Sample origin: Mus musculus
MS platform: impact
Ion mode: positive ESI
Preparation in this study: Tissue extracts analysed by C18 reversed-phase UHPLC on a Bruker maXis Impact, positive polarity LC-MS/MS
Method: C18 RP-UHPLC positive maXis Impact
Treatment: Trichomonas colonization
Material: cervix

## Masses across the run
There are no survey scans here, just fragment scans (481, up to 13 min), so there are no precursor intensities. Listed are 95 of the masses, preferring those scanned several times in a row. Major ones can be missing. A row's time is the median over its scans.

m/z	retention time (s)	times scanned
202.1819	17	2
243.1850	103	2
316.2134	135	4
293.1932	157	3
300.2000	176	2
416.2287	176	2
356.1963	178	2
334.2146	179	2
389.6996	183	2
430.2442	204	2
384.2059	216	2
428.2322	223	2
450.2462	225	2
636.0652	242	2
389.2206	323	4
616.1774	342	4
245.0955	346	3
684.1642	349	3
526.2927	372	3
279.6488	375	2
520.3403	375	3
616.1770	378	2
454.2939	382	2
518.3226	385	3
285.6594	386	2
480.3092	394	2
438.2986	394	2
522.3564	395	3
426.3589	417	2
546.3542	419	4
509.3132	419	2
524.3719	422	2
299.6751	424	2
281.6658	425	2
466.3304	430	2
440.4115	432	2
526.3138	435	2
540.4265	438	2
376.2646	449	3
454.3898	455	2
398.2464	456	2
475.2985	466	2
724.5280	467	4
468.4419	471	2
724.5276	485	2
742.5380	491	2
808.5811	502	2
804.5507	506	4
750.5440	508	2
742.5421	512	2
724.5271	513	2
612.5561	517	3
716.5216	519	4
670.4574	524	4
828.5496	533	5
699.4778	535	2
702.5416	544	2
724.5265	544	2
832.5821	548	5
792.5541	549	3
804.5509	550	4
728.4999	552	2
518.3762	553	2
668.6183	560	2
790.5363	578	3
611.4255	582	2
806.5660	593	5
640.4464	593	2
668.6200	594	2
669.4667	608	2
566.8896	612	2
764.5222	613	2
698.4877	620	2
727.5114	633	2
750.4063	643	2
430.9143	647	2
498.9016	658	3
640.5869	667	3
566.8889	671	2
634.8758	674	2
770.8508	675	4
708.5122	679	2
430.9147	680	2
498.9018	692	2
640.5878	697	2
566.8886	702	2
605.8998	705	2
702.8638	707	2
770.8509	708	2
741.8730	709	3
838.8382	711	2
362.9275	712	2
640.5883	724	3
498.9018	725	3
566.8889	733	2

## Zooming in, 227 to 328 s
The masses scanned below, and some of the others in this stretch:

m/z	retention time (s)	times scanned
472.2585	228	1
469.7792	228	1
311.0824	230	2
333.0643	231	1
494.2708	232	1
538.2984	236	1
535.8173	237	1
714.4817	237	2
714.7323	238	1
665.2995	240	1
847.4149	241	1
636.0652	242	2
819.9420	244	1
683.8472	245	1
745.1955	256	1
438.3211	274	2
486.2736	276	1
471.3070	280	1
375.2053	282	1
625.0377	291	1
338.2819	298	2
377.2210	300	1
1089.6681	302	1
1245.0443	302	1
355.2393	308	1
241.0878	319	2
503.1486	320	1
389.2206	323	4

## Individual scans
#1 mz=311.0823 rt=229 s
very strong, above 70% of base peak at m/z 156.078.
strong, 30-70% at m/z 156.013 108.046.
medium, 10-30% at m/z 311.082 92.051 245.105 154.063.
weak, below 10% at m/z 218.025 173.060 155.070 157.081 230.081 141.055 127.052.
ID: [M+H]+ of C12H14N4O4S, probably Sulfadimethoxine, COc1cc(NS(=O)(=O)c2ccc(N)cc2)nc(OC)n1. (p = 0.79). Class: Benzene and substituted derivatives.
Peak formulas, by exact mass:
311.082: C12H15N4O4S+ precursor
245.105: C12H13N4O2+ loss of H2O2S
218.025: C6H8N3O4S+ (*S(=O)(=O)Nc1cc(OC)nc(OC)n1)
156.078: C6H10N3O2+ (*Nc1cc(OC)nc(OC)n1)
156.013: C6H6NO2S+ (*S(=O)(=O)c1ccc(N)cc1)
154.063: C6H8N3O2+ (*Nc1cc(OC)nc(OC)n1)
108.046: C6H6NO+
92.051: C6H6N+ (*c1ccc(N)cc1)
Candidates for C12H14N4O4S [M+H]+, with the chance of each:
Sulfadimethoxine, COc1cc(NS(=O)(=O)c2ccc(N)cc2)nc(OC)n1 (0.79)
sulphamoprine, COc1cc(OC)nc(NS(=O)(=O)c2ccc(N)cc2)n1 (0.09)
Sulfadoxine, COc1ncnc(NS(=O)(=O)c2ccc(N)cc2)c1OC (0.05)
not listed (0.07)

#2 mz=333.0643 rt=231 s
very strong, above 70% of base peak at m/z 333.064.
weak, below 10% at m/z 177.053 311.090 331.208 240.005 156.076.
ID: Comes out with scan 1, and together they fit one molecule, C12H14N4O4S, as [M+H]+ there and [M+Na]+ here. The ion is then C12H14N4NaO4S+.

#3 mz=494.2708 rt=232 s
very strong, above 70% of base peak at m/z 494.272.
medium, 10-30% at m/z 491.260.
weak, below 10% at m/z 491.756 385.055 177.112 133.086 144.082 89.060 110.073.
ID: By mass alone: 144.082 C10H10N+, 89.060 C4H9O2+.

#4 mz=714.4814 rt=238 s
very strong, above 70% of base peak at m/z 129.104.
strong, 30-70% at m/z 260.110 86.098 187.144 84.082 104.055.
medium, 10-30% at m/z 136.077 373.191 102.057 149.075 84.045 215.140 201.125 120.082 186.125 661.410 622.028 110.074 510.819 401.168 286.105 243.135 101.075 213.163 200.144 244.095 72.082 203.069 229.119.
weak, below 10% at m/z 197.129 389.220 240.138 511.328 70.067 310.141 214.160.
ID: By mass alone: 120.082 C8H10N+, 102.057 C4H8NO2+, 86.098 C5H12N+, 84.082 C5H10N+, 84.045 C4H6NO+, 72.082 C4H10N+, 70.067 C4H8N+.

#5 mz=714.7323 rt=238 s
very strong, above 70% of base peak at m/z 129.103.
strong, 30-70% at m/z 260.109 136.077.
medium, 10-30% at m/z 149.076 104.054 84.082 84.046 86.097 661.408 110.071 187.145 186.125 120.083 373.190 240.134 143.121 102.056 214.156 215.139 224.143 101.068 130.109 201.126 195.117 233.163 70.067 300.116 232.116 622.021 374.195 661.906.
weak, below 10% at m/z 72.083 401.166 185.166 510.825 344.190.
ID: By mass alone: 120.083 C8H10N+, 102.056 C4H8NO2+, 86.097 C5H12N+, 84.082 C5H10N+, 84.046 C4H6NO+, 70.067 C4H8N+.

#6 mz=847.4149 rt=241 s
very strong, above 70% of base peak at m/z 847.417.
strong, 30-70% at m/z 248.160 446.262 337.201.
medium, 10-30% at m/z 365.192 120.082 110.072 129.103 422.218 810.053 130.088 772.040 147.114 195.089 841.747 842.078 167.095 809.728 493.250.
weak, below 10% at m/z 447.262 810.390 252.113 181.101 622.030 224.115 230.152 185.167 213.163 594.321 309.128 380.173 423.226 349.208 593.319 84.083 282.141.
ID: By mass alone: 147.114 C6H15N2O2+, 120.082 C8H10N+.

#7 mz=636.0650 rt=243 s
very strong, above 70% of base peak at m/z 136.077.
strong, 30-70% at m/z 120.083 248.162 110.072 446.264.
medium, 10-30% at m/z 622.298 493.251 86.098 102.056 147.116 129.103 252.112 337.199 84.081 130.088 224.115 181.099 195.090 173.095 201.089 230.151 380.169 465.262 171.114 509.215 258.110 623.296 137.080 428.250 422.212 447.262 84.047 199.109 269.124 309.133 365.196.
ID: By mass alone: 120.083 C8H10N+, 102.056 C4H8NO2+, 86.098 C5H12N+, 84.081 C5H10N+.

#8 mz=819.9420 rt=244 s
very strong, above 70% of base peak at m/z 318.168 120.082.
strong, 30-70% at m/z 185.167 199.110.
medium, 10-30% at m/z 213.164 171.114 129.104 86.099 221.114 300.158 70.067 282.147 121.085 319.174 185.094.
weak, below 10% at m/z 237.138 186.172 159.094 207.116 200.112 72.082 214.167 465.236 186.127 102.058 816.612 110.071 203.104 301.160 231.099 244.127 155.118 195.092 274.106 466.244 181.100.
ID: By mass alone: 120.082 C8H10N+, 72.082 C4H10N+.

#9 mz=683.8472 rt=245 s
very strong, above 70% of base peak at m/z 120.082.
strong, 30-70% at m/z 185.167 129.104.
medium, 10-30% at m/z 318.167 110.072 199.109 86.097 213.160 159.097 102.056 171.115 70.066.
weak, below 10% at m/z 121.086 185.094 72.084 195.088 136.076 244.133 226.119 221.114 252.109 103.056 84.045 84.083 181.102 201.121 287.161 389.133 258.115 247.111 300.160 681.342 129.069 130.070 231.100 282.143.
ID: By mass alone: 129.104 C6H13N2O+, 120.082 C8H10N+, 103.056 C8H7+, 102.056 C4H8NO2+, 86.097 C5H12N+, 84.083 C5H10N+, 84.045 C4H6NO+, 70.066 C4H8N+.

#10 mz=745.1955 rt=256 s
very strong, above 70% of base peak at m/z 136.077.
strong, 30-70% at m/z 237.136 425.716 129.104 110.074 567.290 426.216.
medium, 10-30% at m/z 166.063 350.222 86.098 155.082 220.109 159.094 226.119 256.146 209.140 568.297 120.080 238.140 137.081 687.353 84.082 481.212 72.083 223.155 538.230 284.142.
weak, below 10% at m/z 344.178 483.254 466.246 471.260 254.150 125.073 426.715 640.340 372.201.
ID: By mass alone: 129.104 C6H13N2O+, 125.073 C6H9N2O+, 86.098 C5H12N+, 84.082 C5H10N+.

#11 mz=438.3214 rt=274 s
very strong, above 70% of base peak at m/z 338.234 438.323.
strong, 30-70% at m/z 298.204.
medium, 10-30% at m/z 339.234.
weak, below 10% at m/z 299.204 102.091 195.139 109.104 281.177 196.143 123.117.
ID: Ranked ion formulas (unconfirmed): C25H44NO5+ 0.79. Assuming C25H44NO5+: assigned ions: 339.234 C23H31O2+, 338.234 C19H32NO4+, 298.204 C16H28NO4+, 195.139 C12H19O2+, 102.091 C5H12NO+.

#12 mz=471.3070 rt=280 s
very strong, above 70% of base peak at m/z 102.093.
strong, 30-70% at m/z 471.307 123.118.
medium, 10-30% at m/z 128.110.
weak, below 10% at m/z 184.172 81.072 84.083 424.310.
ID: Likely formula C24H42N2O7 ([M+H]+, ion C24H43N2O7+). (p = 0.80).
Peak formulas, by exact mass:
471.307: C24H43N2O7+ precursor
184.172: C11H22NO+
123.118: C9H15+
102.093: C5H12NO+
81.072: C6H9+

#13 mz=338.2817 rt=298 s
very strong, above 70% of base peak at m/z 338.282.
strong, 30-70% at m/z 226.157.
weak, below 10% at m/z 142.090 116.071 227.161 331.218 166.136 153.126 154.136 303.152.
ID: Tentative composition C19H36N3O2+. (p = 0.58).
Peak formulas, by exact mass:
338.282: C19H36N3O2+ precursor
226.157: C11H20N3O2+ loss of C8H16
166.136: C9H16N3+ loss of C10H20O2
154.136: C8H16N3+ loss of C11H20O2
116.071: C5H10NO2+

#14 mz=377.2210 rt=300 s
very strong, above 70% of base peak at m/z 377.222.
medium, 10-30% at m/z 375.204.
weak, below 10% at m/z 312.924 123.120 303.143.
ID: Tentative composition C22H30N2NaO2+. A better scan would help confirm this.

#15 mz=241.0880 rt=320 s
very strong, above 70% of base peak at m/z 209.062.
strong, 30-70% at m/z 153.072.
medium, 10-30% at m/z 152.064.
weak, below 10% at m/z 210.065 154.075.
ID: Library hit: Methyl 2-benzoylbenzoate; C15H12O3; [M+H]+; COC(=O)c1ccccc1C(=O)c1ccccc1.
Peak formulas, by exact mass:
209.062: C14H9O2+ loss of CH4O
153.072: C12H9+ loss of C3H4O3
152.064: C12H8+•

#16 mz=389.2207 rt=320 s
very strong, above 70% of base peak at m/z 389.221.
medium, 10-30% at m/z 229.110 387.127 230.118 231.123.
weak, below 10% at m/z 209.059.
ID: Tentative composition C23H30N2NaO2+. A better scan would help confirm this. (p = 0.79).
Peak formulas, by exact mass:
389.221: C23H30N2NaO2+ precursor
229.110: C12H16NNaO2+•
209.059: C12H10NaO2+ loss of C11H20N2

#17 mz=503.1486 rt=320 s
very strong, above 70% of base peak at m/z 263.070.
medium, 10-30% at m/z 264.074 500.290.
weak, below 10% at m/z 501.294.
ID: Comes out with scan 15, and together they fit one molecule, C15H12O3, as [M+H]+ there and [2M+Na]+ here. The ion is then C30H24NaO6+.
Peak formulas, by exact mass:
263.070: C15H12NaO3+

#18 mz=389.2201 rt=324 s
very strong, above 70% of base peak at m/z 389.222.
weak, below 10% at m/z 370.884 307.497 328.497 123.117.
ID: Tentative composition C23H30N2NaO2+. A better scan would help confirm this.

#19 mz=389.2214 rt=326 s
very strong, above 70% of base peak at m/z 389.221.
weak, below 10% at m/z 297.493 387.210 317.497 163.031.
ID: Tentative composition C23H30N2NaO2+. A better scan would help confirm this.

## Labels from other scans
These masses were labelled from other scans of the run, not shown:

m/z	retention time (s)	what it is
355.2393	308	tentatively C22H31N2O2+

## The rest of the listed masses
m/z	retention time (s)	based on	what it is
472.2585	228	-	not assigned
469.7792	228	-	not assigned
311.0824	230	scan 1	likely Sulfadimethoxine, C12H14N4O4S [M+H]+, often an added standard
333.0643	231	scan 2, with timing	probably [M+Na]+ of the molecule that gives 311.0824 (likely Sulfadimethoxine), often an added standard
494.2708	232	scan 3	not assigned
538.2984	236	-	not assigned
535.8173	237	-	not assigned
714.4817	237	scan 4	not assigned
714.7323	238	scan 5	not assigned
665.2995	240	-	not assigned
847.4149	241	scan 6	not assigned
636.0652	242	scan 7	not assigned
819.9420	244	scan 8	not assigned
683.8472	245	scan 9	not assigned
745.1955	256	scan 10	not assigned
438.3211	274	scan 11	not assigned
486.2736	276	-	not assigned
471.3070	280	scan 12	probably C24H42N2O7 [M+H]+
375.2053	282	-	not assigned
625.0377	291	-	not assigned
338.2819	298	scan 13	tentatively C19H36N3O2+
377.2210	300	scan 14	tentatively C22H30N2NaO2+
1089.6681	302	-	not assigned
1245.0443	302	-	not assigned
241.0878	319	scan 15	putatively Methyl 2-benzoylbenzoate, C15H12O3 [M+H]+, usually a lab contaminant
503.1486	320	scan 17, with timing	probably [2M+Na]+ of the molecule that gives 241.0878 (putatively Methyl 2-benzoylbenzoate), usually a lab contaminant
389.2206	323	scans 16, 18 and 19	tentatively C23H30N2NaO2+

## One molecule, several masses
- At 230 s, 2 masses probably come from one molecule, likely Sulfadimethoxine (C12H14N4O4S), often an added standard: 311.0824 [M+H]+ and 333.0643 [M+Na]+.
- At 319 s, 2 masses probably come from one molecule, putatively Methyl 2-benzoylbenzoate (C15H12O3), usually a lab contaminant: 241.0878 [M+H]+ and 503.1486 [2M+Na]+.